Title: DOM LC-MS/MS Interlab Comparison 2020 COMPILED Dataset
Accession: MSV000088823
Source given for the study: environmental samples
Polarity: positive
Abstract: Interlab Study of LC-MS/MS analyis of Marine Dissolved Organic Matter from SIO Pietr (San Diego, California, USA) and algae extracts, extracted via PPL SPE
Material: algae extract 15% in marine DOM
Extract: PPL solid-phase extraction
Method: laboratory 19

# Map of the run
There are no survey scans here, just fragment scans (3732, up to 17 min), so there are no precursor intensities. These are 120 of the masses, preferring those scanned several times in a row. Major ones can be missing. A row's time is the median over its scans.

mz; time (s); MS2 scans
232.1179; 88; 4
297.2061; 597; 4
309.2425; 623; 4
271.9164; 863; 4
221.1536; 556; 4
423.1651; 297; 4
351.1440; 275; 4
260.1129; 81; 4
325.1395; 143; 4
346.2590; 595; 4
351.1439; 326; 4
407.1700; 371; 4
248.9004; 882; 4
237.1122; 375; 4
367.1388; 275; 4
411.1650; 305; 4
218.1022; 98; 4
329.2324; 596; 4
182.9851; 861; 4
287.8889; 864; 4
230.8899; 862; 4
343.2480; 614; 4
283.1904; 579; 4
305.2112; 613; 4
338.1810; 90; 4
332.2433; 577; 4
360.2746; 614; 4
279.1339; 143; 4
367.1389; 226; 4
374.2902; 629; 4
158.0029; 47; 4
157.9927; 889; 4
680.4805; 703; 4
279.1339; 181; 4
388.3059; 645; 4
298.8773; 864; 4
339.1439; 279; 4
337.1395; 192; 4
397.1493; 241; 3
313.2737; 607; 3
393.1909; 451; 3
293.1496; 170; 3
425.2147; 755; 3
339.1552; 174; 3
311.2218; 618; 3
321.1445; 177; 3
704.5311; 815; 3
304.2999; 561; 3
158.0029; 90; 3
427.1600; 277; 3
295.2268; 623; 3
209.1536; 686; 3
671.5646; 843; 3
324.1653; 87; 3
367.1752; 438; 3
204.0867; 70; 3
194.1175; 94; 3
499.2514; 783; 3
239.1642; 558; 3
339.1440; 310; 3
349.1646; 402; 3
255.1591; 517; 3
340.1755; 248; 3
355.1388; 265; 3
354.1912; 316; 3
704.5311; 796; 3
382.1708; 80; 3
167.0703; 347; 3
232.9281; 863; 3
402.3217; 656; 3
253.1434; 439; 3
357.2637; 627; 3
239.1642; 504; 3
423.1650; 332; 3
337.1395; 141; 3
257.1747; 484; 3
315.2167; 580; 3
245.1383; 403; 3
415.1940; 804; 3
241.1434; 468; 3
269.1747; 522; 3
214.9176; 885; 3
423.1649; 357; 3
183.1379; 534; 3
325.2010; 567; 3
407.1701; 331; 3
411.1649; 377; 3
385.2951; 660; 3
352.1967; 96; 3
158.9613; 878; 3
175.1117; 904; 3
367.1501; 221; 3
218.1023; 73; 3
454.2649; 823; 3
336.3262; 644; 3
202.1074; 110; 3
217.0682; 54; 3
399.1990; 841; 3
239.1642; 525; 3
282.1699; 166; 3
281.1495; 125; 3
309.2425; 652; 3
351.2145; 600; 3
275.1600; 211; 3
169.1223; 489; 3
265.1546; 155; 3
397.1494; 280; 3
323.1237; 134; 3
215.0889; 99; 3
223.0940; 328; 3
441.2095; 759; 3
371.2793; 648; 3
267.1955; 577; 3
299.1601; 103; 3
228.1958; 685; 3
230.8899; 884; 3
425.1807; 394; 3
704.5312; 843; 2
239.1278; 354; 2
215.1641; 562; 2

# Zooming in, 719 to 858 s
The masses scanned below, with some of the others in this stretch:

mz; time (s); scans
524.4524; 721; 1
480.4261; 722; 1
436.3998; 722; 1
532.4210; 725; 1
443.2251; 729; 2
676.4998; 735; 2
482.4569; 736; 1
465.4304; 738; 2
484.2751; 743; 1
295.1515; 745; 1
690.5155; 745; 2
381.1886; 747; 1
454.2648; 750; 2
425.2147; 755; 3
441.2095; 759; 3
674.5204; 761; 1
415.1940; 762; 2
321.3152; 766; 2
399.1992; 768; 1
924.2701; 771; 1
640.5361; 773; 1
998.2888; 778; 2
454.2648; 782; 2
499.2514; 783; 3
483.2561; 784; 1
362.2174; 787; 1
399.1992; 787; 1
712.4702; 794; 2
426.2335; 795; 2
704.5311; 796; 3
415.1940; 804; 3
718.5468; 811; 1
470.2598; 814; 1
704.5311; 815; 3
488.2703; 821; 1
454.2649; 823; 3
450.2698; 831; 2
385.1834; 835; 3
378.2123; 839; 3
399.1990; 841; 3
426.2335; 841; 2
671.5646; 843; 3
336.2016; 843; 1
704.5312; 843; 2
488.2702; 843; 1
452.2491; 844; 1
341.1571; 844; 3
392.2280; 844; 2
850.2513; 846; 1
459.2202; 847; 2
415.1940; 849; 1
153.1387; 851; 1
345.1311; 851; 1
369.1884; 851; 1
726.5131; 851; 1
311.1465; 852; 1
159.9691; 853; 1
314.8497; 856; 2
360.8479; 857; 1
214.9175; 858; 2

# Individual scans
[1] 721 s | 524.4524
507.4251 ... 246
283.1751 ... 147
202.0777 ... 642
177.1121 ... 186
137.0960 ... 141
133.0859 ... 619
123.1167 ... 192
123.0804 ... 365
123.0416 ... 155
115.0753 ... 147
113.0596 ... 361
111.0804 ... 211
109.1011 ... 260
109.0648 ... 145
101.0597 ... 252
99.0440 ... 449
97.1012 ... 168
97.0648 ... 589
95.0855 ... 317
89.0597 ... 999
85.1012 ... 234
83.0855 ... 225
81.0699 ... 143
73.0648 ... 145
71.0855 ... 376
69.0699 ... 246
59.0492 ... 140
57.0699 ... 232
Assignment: [M+NH4]+ of C28H58O7; a weak lead is CCCCCCCCCCCCCCCCOCCOCCOCCOCCOCCOCCO or something close to it.
Peaks:
57.0699 = C4H9+
59.0492 = C3H7O+
69.0699 = C5H9+
71.0855 = C5H11+
73.0648 = C4H9O+
81.0699 = C6H9+
83.0855 = C6H11+
85.1012 = C6H13+
95.0855 = C7H11+
97.0648 = C6H9O+
97.1012 = C7H13+
99.0440 = C5H7O2+
101.0597 = C5H9O2+
109.0648 = C7H9O+
109.1011 = C8H13+
111.0804 = C7H11O+
113.0596 = C6H9O2+
115.0753 = C6H11O2+
123.1167 = C9H15+
137.0960 = C9H13O+
283.1751 = C12H27O7+
507.4251 = C28H59O7+ loss of NH3
Chance of each structure for C28H58O7 [M+NH4]+:
CCCCCCCCCCCCCCCCOCCOCCOCCOCCOCCOCCO: 30%
none of these: 70%

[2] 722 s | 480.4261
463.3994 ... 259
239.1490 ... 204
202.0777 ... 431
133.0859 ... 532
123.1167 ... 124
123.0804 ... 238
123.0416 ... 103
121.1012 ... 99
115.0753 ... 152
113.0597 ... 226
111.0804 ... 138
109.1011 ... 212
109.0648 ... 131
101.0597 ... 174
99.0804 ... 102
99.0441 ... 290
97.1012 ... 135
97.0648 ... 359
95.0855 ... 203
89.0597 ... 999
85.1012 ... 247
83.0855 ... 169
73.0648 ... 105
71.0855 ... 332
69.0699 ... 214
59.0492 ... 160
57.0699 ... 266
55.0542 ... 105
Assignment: [M+NH4]+ of C26H54O6; a weak lead is 2-[2-[2-[2-(2-hexadecoxyethoxy)ethoxy]ethoxy]ethoxy]ethanol, CCCCCCCCCCCCCCCCOCCOCCOCCOCCOCCO or something close to it.
Peaks:
55.0542 = C4H7+
57.0699 = C4H9+
59.0492 = C3H7O+
69.0699 = C5H9+
71.0855 = C5H11+
73.0648 = C4H9O+
83.0855 = C6H11+
85.1012 = C6H13+
95.0855 = C7H11+
97.0648 = C6H9O+
97.1012 = C7H13+
99.0441 = C5H7O2+
99.0804 = C6H11O+
101.0597 = C5H9O2+
109.0648 = C7H9O+
109.1011 = C8H13+
111.0804 = C7H11O+
113.0597 = C6H9O2+
115.0753 = C6H11O2+
123.1167 = C9H15+
239.1490 = C10H23O6+
463.3994 = C26H55O6+ loss of NH3
Chance of each structure for C26H54O6 [M+NH4]+:
2-[2-[2-[2-(2-hexadecoxyethoxy)ethoxy]ethoxy]ethoxy]ethanol, CCCCCCCCCCCCCCCCOCCOCCOCCOCCOCCO: 41%
none of these: 59%

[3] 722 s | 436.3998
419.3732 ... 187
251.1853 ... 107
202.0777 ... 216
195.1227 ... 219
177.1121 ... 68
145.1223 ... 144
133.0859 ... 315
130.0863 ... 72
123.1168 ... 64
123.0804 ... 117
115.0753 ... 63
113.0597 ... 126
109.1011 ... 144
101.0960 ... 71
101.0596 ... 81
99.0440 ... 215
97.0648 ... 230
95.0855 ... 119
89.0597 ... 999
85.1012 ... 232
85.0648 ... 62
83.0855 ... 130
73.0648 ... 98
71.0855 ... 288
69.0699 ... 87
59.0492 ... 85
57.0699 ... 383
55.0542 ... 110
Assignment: [M+NH4]+ of C24H50O5; a weak lead is 2-[2-[2-(2-hexadecoxyethoxy)ethoxy]ethoxy]ethanol, CCCCCCCCCCCCCCCCOCCOCCOCCOCCO or something close to it. Class: Organooxygen compounds.
Peaks:
55.0542 = C4H7+
57.0699 = C4H9+
59.0492 = C3H7O+
69.0699 = C5H9+
71.0855 = C5H11+
73.0648 = C4H9O+
83.0855 = C6H11+
85.0648 = C5H9O+
85.1012 = C6H13+
95.0855 = C7H11+
97.0648 = C6H9O+
99.0440 = C5H7O2+
101.0596 = C5H9O2+
101.0960 = C6H13O+
109.1011 = C8H13+
113.0597 = C6H9O2+
115.0753 = C6H11O2+
123.1168 = C9H15+
145.1223 = C8H17O2+
195.1227 = C8H19O5+
251.1853 = C12H27O5+
419.3732 = C24H51O5+ loss of NH3
Chance of each structure for C24H50O5 [M+NH4]+:
2-[2-[2-(2-hexadecoxyethoxy)ethoxy]ethoxy]ethanol, CCCCCCCCCCCCCCCCOCCOCCOCCOCCO: 43%
none of these: 57%

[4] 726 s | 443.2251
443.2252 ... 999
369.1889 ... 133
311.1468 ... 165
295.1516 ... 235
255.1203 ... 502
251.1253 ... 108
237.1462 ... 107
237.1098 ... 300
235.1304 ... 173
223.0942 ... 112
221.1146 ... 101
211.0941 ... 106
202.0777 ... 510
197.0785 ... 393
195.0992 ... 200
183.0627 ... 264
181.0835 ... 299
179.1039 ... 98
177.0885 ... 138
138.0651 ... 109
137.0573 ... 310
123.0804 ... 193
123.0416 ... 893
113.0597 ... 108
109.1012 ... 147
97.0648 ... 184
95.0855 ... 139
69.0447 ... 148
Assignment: Likely formula C20H36O9 ([M+Na]+, ion C20H36NaO9+).
Peaks:
95.0855 = C7H11+
97.0648 = C6H9O+
109.1012 = C8H13+
113.0597 = C6H9O2+
123.0416 = C5H8NaO2+
137.0573 = C6H10NaO2+
177.0885 = C9H14NaO2+
179.1039 = C9H16NaO2+
181.0835 = C8H14NaO3+
183.0627 = C7H12NaO4+
195.0992 = C9H16NaO3+
197.0785 = C8H14NaO4+
211.0941 = C9H16NaO4+
221.1146 = C11H18NaO3+
223.0942 = C10H16NaO4+
235.1304 = C12H20NaO3+
237.1098 = C11H18NaO4+
237.1462 = C12H22NaO3+
251.1253 = C12H20NaO4+
255.1203 = C11H20NaO5+
295.1516 = C14H24NaO5+
311.1468 = C14H24NaO6+
369.1889 = C17H30NaO7+ loss of C3H6O2
443.2252 = precursor

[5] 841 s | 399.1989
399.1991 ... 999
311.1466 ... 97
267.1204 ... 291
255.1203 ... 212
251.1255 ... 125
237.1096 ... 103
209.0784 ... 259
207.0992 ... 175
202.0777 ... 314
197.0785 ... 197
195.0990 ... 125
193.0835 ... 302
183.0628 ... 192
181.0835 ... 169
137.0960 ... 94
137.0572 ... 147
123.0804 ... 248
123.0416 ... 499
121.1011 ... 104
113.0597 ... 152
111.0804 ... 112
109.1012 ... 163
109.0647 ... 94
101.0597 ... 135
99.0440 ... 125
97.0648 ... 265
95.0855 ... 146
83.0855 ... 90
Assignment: Likely formula C18H32O8 ([M+Na]+, ion C18H32NaO8+).
Peaks:
83.0855 = C6H11+
95.0855 = C7H11+
97.0648 = C6H9O+
99.0440 = C5H7O2+
101.0597 = C5H9O2+
109.0647 = C7H9O+
109.1012 = C8H13+
111.0804 = C7H11O+
113.0597 = C6H9O2+
123.0416 = C5H8NaO2+
137.0572 = C6H10NaO2+
137.0960 = C9H13O+
181.0835 = C8H14NaO3+
183.0628 = C7H12NaO4+
193.0835 = C9H14NaO3+
195.0990 = C9H16NaO3+
197.0785 = C8H14NaO4+
207.0992 = C10H16NaO3+
209.0784 = C9H14NaO4+
237.1096 = C11H18NaO4+
251.1255 = C12H20NaO4+
255.1203 = C11H20NaO5+
267.1204 = C12H20NaO5+
311.1466 = C14H24NaO6+ loss of C4H8O2
399.1991 = precursor

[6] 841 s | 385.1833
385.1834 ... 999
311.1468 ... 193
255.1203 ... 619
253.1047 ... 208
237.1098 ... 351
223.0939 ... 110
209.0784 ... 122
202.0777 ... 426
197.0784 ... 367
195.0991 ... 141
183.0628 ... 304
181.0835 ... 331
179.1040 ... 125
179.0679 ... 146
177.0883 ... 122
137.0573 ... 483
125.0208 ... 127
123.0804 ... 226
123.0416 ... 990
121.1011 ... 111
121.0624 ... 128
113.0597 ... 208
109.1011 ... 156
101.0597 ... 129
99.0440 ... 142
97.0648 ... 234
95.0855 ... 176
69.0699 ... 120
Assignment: Best ion formula, uncertain: C17H30NaO8+.
Peaks:
69.0699 = C5H9+
95.0855 = C7H11+
97.0648 = C6H9O+
99.0440 = C5H7O2+
101.0597 = C5H9O2+
109.1011 = C8H13+
113.0597 = C6H9O2+
121.0624 = C6H10NaO+
123.0416 = C5H8NaO2+
125.0208 = C4H6NaO3+
137.0573 = C6H10NaO2+
177.0883 = C9H14NaO2+
179.0679 = C8H12NaO3+
179.1040 = C9H16NaO2+
181.0835 = C8H14NaO3+
183.0628 = C7H12NaO4+
195.0991 = C9H16NaO3+
197.0784 = C8H14NaO4+
209.0784 = C9H14NaO4+
223.0939 = C10H16NaO4+
237.1098 = C11H18NaO4+
253.1047 = C11H18NaO5+
255.1203 = C11H20NaO5+
311.1468 = C14H24NaO6+ loss of C3H6O2
385.1834 = precursor

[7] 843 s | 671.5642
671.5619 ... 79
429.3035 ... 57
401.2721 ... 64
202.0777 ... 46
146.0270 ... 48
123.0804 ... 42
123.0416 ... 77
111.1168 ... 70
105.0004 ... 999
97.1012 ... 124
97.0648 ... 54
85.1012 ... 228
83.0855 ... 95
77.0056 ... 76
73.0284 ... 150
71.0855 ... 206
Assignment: Likely formula C40H78O5S ([M+H]+, ion C40H79O5S+).
Peaks:
71.0855 = C5H11+
73.0284 = C3H5O2+
77.0056 = C2H5OS+
83.0855 = C6H11+
85.1012 = C6H13+
97.0648 = C6H9O+
97.1012 = C7H13+
105.0004 = C3H5O2S+
111.1168 = C8H15+
401.2721 = C22H41O4S+
429.3035 = C24H45O4S+
671.5619 = precursor

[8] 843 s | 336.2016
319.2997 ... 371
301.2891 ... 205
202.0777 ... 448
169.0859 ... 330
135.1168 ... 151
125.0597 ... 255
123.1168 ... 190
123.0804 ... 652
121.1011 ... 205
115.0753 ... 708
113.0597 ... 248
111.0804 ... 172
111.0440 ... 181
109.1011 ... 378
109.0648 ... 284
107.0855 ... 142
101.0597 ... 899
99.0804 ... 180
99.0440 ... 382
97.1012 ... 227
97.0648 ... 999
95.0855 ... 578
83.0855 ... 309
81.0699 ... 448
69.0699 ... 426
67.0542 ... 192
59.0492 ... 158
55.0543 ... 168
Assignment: Likely formula C15H26O7 ([M+NH4]+, ion C15H30NO7+).
Peaks:
55.0543 = C4H7+
59.0492 = C3H7O+
67.0542 = C5H7+
69.0699 = C5H9+
81.0699 = C6H9+
83.0855 = C6H11+
95.0855 = C7H11+
97.0648 = C6H9O+
97.1012 = C7H13+
99.0440 = C5H7O2+
99.0804 = C6H11O+
101.0597 = C5H9O2+
107.0855 = C8H11+
109.0648 = C7H9O+
109.1011 = C8H13+
111.0440 = C6H7O2+
111.0804 = C7H11O+
113.0597 = C6H9O2+
115.0753 = C6H11O2+
123.1168 = C9H15+
125.0597 = C7H9O2+
135.1168 = C10H15+
169.0859 = C9H13O3+

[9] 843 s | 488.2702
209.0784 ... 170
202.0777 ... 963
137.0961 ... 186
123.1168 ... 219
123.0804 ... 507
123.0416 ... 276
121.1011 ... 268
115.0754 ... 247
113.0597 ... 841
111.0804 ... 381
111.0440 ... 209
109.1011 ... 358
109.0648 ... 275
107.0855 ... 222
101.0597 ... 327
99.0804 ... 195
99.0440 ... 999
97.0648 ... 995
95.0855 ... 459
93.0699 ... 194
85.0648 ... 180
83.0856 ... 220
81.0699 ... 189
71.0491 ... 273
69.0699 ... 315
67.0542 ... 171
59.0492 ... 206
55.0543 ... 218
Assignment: Likely formula C20H38O12 ([M+NH4]+, ion C20H42NO12+).
Peaks:
55.0543 = C4H7+
59.0492 = C3H7O+
67.0542 = C5H7+
69.0699 = C5H9+
71.0491 = C4H7O+
81.0699 = C6H9+
83.0856 = C6H11+
85.0648 = C5H9O+
93.0699 = C7H9+
95.0855 = C7H11+
97.0648 = C6H9O+
99.0440 = C5H7O2+
99.0804 = C6H11O+
101.0597 = C5H9O2+
107.0855 = C8H11+
109.0648 = C7H9O+
109.1011 = C8H13+
111.0440 = C6H7O2+
111.0804 = C7H11O+
113.0597 = C6H9O2+
115.0754 = C6H11O2+
123.1168 = C9H15+
137.0961 = C9H13O+

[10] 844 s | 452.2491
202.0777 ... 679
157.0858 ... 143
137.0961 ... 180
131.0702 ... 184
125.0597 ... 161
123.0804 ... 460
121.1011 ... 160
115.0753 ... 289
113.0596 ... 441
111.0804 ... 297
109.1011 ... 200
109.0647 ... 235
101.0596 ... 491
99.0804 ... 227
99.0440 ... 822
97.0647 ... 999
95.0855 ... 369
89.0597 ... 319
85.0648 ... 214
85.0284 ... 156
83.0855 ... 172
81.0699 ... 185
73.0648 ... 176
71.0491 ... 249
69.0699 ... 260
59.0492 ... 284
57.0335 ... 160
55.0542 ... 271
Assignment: Best ion formula, uncertain: C20H38NO10+. Another ion of the same compound would help confirm this.
Peaks:
55.0542 = C4H7+
57.0335 = C3H5O+
59.0492 = C3H7O+
69.0699 = C5H9+
71.0491 = C4H7O+
73.0648 = C4H9O+
81.0699 = C6H9+
83.0855 = C6H11+
85.0284 = C4H5O2+
85.0648 = C5H9O+
89.0597 = C4H9O2+
95.0855 = C7H11+
97.0647 = C6H9O+
99.0440 = C5H7O2+
99.0804 = C6H11O+
101.0596 = C5H9O2+
109.0647 = C7H9O+
109.1011 = C8H13+
111.0804 = C7H11O+
113.0596 = C6H9O2+
115.0753 = C6H11O2+
125.0597 = C7H9O2+
131.0702 = C6H11O3+
137.0961 = C9H13O+
157.0858 = C8H13O3+

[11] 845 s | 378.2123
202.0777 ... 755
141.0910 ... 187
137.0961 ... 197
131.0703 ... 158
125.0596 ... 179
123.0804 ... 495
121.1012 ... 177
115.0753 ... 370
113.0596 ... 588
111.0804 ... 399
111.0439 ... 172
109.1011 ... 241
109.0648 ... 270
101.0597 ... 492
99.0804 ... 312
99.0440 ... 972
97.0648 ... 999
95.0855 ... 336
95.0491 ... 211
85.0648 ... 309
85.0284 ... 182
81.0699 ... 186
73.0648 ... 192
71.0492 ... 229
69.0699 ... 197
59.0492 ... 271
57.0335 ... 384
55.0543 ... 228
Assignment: Likely formula C17H28O8 ([M+NH4]+, ion C17H32NO8+).
Peaks:
55.0543 = C4H7+
57.0335 = C3H5O+
59.0492 = C3H7O+
69.0699 = C5H9+
71.0492 = C4H7O+
73.0648 = C4H9O+
81.0699 = C6H9+
85.0284 = C4H5O2+
85.0648 = C5H9O+
95.0491 = C6H7O+
95.0855 = C7H11+
97.0648 = C6H9O+
99.0440 = C5H7O2+
99.0804 = C6H11O+
101.0597 = C5H9O2+
109.0648 = C7H9O+
109.1011 = C8H13+
111.0439 = C6H7O2+
111.0804 = C7H11O+
113.0596 = C6H9O2+
115.0753 = C6H11O2+
125.0596 = C7H9O2+
131.0703 = C6H11O3+
137.0961 = C9H13O+
141.0910 = C8H13O2+
Chance of each structure for C17H28O8 [M+NH4]+:
C(OCC(COCC1CO1)(COCC1CO1)COCC1CO1)C1CO1: 13%
none of these: 87%

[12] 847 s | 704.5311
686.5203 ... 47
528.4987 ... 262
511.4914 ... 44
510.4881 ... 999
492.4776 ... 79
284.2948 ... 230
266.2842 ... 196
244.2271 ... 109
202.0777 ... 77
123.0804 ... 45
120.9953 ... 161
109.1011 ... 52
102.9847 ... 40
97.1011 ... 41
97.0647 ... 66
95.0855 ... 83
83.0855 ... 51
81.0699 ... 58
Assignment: [M+H]+ of C38H73NO10; a weak lead is Alpha-Galactouronosylceramide II, CCCCCCCCCCCCCCCC(O)C(COC1OC(C(=O)O)C(O)C(O)C1O)NC(=O)C(O)CCCCCCCCCCCC or something close to it. Class: Sphingolipids.
Peaks:
81.0699 = C6H9+
83.0855 = C6H11+
95.0855 = C7H11+
97.0647 = C6H9O+
97.1011 = C7H13+
109.1011 = C8H13+
244.2271 = C14H30NO2+
266.2842 = C18H36N+
284.2948 = C18H38NO+
492.4776 = C32H62NO2+
510.4881 = C32H64NO3+
528.4987 = C32H66NO4+
686.5203 = C38H72NO9+ loss of H2O

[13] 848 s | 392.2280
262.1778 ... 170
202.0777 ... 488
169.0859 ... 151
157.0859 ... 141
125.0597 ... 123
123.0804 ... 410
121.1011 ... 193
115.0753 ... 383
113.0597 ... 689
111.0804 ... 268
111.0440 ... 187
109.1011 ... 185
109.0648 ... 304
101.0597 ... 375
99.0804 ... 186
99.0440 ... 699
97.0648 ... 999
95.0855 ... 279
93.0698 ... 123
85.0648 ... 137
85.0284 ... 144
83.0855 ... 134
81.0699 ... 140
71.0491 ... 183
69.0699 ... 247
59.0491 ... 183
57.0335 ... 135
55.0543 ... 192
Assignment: Likely formula C18H30O8 ([M+NH4]+, ion C18H34NO8+).
Peaks:
55.0543 = C4H7+
57.0335 = C3H5O+
59.0491 = C3H7O+
69.0699 = C5H9+
71.0491 = C4H7O+
81.0699 = C6H9+
83.0855 = C6H11+
85.0284 = C4H5O2+
85.0648 = C5H9O+
93.0698 = C7H9+
95.0855 = C7H11+
97.0648 = C6H9O+
99.0440 = C5H7O2+
99.0804 = C6H11O+
101.0597 = C5H9O2+
109.0648 = C7H9O+
109.1011 = C8H13+
111.0440 = C6H7O2+
111.0804 = C7H11O+
113.0597 = C6H9O2+
115.0753 = C6H11O2+
125.0597 = C7H9O2+
157.0859 = C8H13O3+
169.0859 = C9H13O3+

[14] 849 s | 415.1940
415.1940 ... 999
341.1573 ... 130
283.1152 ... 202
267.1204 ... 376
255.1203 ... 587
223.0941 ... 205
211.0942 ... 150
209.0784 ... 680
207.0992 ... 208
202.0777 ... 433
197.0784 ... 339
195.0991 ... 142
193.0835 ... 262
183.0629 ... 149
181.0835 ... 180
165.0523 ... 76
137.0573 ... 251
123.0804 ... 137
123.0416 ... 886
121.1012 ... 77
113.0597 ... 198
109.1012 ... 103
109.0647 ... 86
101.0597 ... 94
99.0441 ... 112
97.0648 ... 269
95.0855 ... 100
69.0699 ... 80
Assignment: Likely formula C18H32O9 ([M+Na]+, ion C18H32NaO9+).
Peaks:
69.0699 = C5H9+
95.0855 = C7H11+
97.0648 = C6H9O+
99.0441 = C5H7O2+
101.0597 = C5H9O2+
109.0647 = C7H9O+
109.1012 = C8H13+
113.0597 = C6H9O2+
123.0416 = C5H8NaO2+
137.0573 = C6H10NaO2+
165.0523 = C7H10NaO3+
181.0835 = C8H14NaO3+
183.0629 = C7H12NaO4+
193.0835 = C9H14NaO3+
195.0991 = C9H16NaO3+
197.0784 = C8H14NaO4+
207.0992 = C10H16NaO3+
209.0784 = C9H14NaO4+
211.0942 = C9H16NaO4+
223.0941 = C10H16NaO4+
255.1203 = C11H20NaO5+
267.1204 = C12H20NaO5+
283.1152 = C12H20NaO6+
341.1573 = C15H26NaO7+ loss of C3H6O2
415.1940 = precursor

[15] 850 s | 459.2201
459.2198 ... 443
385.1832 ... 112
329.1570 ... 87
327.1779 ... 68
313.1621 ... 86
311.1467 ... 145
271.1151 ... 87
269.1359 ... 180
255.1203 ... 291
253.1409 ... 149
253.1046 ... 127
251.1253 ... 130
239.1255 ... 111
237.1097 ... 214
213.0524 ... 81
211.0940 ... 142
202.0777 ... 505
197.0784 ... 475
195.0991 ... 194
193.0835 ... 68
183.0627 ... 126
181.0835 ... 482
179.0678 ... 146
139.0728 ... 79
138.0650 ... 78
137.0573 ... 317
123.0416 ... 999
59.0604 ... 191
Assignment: Likely formula C20H36O10 ([M+Na]+, ion C20H36NaO10+).
Peaks:
123.0416 = C5H8NaO2+
137.0573 = C6H10NaO2+
139.0728 = C6H12NaO2+
179.0678 = C8H12NaO3+
181.0835 = C8H14NaO3+
183.0627 = C7H12NaO4+
193.0835 = C9H14NaO3+
195.0991 = C9H16NaO3+
197.0784 = C8H14NaO4+
211.0940 = C9H16NaO4+
237.1097 = C11H18NaO4+
239.1255 = C11H20NaO4+
251.1253 = C12H20NaO4+
253.1046 = C11H18NaO5+
253.1409 = C12H22NaO4+
255.1203 = C11H20NaO5+
269.1359 = C12H22NaO5+
271.1151 = C11H20NaO6+
311.1467 = C14H24NaO6+
313.1621 = C14H26NaO6+
327.1779 = C15H28NaO6+
329.1570 = C14H26NaO7+
385.1832 = C17H30NaO8+ loss of C3H6O2
459.2198 = precursor

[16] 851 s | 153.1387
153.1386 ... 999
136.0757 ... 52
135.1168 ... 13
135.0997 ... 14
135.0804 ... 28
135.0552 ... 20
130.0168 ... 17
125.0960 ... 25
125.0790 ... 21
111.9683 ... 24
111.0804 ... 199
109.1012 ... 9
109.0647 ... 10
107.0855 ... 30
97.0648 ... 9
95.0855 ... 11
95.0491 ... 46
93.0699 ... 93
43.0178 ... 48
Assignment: The ion is C9H17N2+. Another ion of the same compound would help confirm this.

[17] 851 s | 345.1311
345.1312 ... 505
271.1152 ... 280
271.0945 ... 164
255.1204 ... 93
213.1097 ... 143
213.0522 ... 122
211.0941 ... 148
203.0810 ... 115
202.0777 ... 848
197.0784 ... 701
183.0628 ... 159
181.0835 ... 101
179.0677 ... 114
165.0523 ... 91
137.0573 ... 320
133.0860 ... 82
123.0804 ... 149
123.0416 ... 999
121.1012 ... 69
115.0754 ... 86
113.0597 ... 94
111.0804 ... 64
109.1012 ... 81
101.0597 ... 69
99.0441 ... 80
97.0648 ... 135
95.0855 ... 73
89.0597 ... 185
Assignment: Small ions: 133.0860 C6H13O3+, 115.0754 C6H11O2+, 113.0597 C6H9O2+, 111.0804 C7H11O+, 109.1012 C8H13+, 101.0597 C5H9O2+, 99.0441 C5H7O2+, 97.0648 C6H9O+, 95.0855 C7H11+, 89.0597 C4H9O2+. Tentative formulas, best first: C17H20F3O4+ 0.19; C17H22NaO6+ 0.15.

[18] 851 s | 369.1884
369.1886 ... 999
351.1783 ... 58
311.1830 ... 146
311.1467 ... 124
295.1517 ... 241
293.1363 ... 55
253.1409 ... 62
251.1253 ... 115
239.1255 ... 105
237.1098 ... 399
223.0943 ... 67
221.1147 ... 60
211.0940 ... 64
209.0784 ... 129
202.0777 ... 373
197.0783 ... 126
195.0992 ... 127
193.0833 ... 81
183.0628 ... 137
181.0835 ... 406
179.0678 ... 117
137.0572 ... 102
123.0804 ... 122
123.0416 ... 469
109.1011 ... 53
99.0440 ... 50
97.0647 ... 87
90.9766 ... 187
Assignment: Likely formula C17H30O7 ([M+Na]+, ion C17H30NaO7+).
Peaks:
97.0647 = C6H9O+
99.0440 = C5H7O2+
109.1011 = C8H13+
123.0416 = C5H8NaO2+
137.0572 = C6H10NaO2+
179.0678 = C8H12NaO3+
181.0835 = C8H14NaO3+
183.0628 = C7H12NaO4+
193.0833 = C9H14NaO3+
195.0992 = C9H16NaO3+
197.0783 = C8H14NaO4+
209.0784 = C9H14NaO4+
211.0940 = C9H16NaO4+
221.1147 = C11H18NaO3+
223.0943 = C10H16NaO4+
237.1098 = C11H18NaO4+
239.1255 = C11H20NaO4+
251.1253 = C12H20NaO4+
253.1409 = C12H22NaO4+
293.1363 = C14H22NaO5+ loss of C3H8O2
295.1517 = C14H24NaO5+ loss of C3H6O2
311.1467 = C14H24NaO6+ loss of C3H6O
311.1830 = C15H28NaO5+ loss of C2H2O2
351.1783 = C17H28NaO6+ loss of H2O
369.1886 = precursor

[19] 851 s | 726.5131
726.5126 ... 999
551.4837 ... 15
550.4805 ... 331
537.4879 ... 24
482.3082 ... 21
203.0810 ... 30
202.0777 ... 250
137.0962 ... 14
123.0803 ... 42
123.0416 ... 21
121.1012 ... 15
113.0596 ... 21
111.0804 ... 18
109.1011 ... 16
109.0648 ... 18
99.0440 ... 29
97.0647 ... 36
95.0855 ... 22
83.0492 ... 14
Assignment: Likely formula C38H73NO10 ([M+Na]+, ion C38H73NNaO10+). Class: Sphingolipids. This scan alone may not settle the call.
Peaks:
83.0492 = C5H7O+
95.0855 = C7H11+
97.0647 = C6H9O+
99.0440 = C5H7O2+
109.0648 = C7H9O+
109.1011 = C8H13+
111.0804 = C7H11O+
113.0596 = C6H9O2+
123.0416 = C5H8NaO2+
137.0962 = C9H13O+
482.3082 = C24H45NNaO7+
537.4879 = C34H65O4+
550.4805 = C32H65NNaO4+
726.5126 = precursor
Chance of each structure for C38H73NO10 [M+Na]+:
Alpha-Galactouronosylceramide II, CCCCCCCCCCCCCCCC(O)C(COC1OC(C(=O)O)C(O)C(O)C1O)NC(=O)C(O)CCCCCCCCCCCC: 28%
CCCCCCCCCCCCCCC(O)C(O)C(COC1OC(C(=O)O)C(O)C(O)C1O)NC(=O)CCCCCCCCCCCCC (in silico): 5%
none of these: 67%

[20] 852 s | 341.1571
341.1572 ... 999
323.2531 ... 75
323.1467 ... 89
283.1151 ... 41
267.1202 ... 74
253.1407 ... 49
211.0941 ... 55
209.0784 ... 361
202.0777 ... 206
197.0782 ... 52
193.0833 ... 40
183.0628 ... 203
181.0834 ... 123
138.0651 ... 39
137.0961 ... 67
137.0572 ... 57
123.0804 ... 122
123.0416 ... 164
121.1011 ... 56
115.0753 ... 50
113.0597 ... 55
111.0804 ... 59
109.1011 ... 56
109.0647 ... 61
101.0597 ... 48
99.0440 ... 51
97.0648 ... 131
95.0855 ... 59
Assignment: Likely formula C15H26O7 ([M+Na]+, ion C15H26NaO7+).
Peaks:
95.0855 = C7H11+
97.0648 = C6H9O+
99.0440 = C5H7O2+
101.0597 = C5H9O2+
109.0647 = C7H9O+
109.1011 = C8H13+
111.0804 = C7H11O+
113.0597 = C6H9O2+
115.0753 = C6H11O2+
123.0416 = C5H8NaO2+
137.0572 = C6H10NaO2+
137.0961 = C9H13O+
181.0834 = C8H14NaO3+
183.0628 = C7H12NaO4+
193.0833 = C9H14NaO3+
197.0782 = C8H14NaO4+
209.0784 = C9H14NaO4+
211.0941 = C9H16NaO4+
253.1407 = C12H22NaO4+ loss of C3H4O3
267.1202 = C12H20NaO5+ loss of C3H6O2
283.1151 = C12H20NaO6+ loss of C3H6O
323.1467 = C15H24NaO6+ loss of H2O
341.1572 = precursor

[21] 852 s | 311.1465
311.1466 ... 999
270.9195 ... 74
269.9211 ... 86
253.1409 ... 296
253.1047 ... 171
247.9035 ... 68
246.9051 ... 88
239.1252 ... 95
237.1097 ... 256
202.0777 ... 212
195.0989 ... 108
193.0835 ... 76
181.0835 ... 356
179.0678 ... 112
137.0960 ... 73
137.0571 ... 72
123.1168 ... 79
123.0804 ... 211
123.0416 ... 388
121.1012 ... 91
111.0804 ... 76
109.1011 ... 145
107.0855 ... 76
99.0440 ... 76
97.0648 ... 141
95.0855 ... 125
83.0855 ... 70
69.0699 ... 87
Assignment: Best ion formula, uncertain: C14H24NaO6+.
Peaks:
69.0699 = C5H9+
83.0855 = C6H11+
95.0855 = C7H11+
97.0648 = C6H9O+
99.0440 = C5H7O2+
107.0855 = C8H11+
109.1011 = C8H13+
111.0804 = C7H11O+
123.0416 = C5H8NaO2+
123.1168 = C9H15+
137.0571 = C6H10NaO2+
137.0960 = C9H13O+
179.0678 = C8H12NaO3+
181.0835 = C8H14NaO3+
193.0835 = C9H14NaO3+
195.0989 = C9H16NaO3+
237.1097 = C11H18NaO4+ loss of C3H6O2
239.1252 = C11H20NaO4+ loss of C3H4O2
253.1047 = C11H18NaO5+ loss of C3H6O
253.1409 = C12H22NaO4+ loss of C2H2O2
311.1466 = precursor

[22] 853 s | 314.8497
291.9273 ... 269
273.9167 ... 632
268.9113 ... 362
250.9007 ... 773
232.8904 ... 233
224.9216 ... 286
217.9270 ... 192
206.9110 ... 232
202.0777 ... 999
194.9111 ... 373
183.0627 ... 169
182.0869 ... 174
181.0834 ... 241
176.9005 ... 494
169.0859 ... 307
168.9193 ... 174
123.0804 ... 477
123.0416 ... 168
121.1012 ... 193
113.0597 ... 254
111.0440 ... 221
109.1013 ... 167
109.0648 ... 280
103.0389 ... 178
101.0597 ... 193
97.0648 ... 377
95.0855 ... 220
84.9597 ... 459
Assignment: Small ions: 113.0597 C6H9O2+, 111.0440 C6H7O2+, 109.1013 C8H13+, 109.0648 C7H9O+, 103.0389 C4H7O3+, 101.0597 C5H9O2+, 97.0648 C6H9O+, 95.0855 C7H11+.

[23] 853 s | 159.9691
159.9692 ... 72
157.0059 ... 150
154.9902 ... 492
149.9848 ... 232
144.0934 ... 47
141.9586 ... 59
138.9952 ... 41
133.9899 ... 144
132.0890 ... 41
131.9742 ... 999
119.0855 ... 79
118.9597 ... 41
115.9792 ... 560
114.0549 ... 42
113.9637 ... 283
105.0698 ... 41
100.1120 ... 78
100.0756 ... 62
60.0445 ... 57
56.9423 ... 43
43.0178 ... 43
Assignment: Reads as inorganic or metal-containing ion.

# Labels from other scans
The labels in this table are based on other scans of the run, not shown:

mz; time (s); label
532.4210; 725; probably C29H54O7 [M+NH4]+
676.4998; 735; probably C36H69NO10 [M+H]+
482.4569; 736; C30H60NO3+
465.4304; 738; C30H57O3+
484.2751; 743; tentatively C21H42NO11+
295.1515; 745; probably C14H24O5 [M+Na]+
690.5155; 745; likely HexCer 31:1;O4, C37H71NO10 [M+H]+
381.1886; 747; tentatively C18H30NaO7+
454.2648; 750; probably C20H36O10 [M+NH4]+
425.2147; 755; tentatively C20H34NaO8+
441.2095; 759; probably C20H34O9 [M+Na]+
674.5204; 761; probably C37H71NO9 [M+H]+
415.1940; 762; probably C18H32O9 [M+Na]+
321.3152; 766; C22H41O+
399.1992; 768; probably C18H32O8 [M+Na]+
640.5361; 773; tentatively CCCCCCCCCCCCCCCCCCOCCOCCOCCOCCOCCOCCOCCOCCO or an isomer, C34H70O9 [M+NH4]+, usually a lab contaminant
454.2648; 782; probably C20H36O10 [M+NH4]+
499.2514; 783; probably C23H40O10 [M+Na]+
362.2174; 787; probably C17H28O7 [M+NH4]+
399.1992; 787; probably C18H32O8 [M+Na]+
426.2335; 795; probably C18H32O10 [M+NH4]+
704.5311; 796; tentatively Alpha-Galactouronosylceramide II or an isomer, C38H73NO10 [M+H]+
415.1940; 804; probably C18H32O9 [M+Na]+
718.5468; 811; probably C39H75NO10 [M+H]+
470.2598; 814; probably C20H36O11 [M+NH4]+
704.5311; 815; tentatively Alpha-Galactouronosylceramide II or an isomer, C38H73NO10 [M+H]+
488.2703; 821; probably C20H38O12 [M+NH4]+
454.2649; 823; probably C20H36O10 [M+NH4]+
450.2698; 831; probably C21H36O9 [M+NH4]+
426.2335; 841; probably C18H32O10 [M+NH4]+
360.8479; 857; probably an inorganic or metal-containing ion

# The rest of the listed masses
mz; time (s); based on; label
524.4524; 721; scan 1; tentatively CCCCCCCCCCCCCCCCOCCOCCOCCOCCOCCOCCO or an isomer, C28H58O7 [M+NH4]+, usually a lab contaminant
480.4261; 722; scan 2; tentatively 2-[2-[2-[2-(2-hexadecoxyethoxy)ethoxy]ethoxy]ethoxy]ethanol or an isomer, C26H54O6 [M+NH4]+, usually a lab contaminant
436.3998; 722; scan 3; tentatively 2-[2-[2-(2-hexadecoxyethoxy)ethoxy]ethoxy]ethanol or an isomer, C24H50O5 [M+NH4]+, usually a lab contaminant
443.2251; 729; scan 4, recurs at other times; probably C20H36O9 [M+Na]+ (perhaps background, or a peak's tail)
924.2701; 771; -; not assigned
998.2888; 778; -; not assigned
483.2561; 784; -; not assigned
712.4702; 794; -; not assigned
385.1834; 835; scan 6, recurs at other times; tentatively C17H30NaO8+ (perhaps background, or a peak's tail)
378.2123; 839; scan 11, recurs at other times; probably C17H28O8 [M+NH4]+ (perhaps background, or a peak's tail)
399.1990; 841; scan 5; probably C18H32O8 [M+Na]+
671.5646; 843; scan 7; probably C40H78O5S [M+H]+
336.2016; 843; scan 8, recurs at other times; probably C15H26O7 [M+NH4]+ (perhaps background, or a peak's tail)
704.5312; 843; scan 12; tentatively Alpha-Galactouronosylceramide II or an isomer, C38H73NO10 [M+H]+
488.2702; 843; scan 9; probably C20H38O12 [M+NH4]+
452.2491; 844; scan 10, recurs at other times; tentatively C20H38NO10+ (perhaps background, or a peak's tail)
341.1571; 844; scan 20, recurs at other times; probably C15H26O7 [M+Na]+ (perhaps background, or a peak's tail)
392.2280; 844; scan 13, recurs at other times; probably C18H30O8 [M+NH4]+ (perhaps background, or a peak's tail)
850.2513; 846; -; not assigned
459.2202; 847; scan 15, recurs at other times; probably C20H36O10 [M+Na]+ (perhaps background, or a peak's tail)
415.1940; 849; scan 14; probably C18H32O9 [M+Na]+
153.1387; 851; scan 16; probably C9H17N2+
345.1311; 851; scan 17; not assigned
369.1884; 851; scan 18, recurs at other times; probably C17H30O7 [M+Na]+ (perhaps background, or a peak's tail)
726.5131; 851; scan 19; probably C38H73NO10 [M+Na]+
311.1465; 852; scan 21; tentatively C14H24NaO6+
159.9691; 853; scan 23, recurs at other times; probably an inorganic or metal-containing ion (perhaps background, or a peak's tail)
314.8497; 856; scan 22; not assigned
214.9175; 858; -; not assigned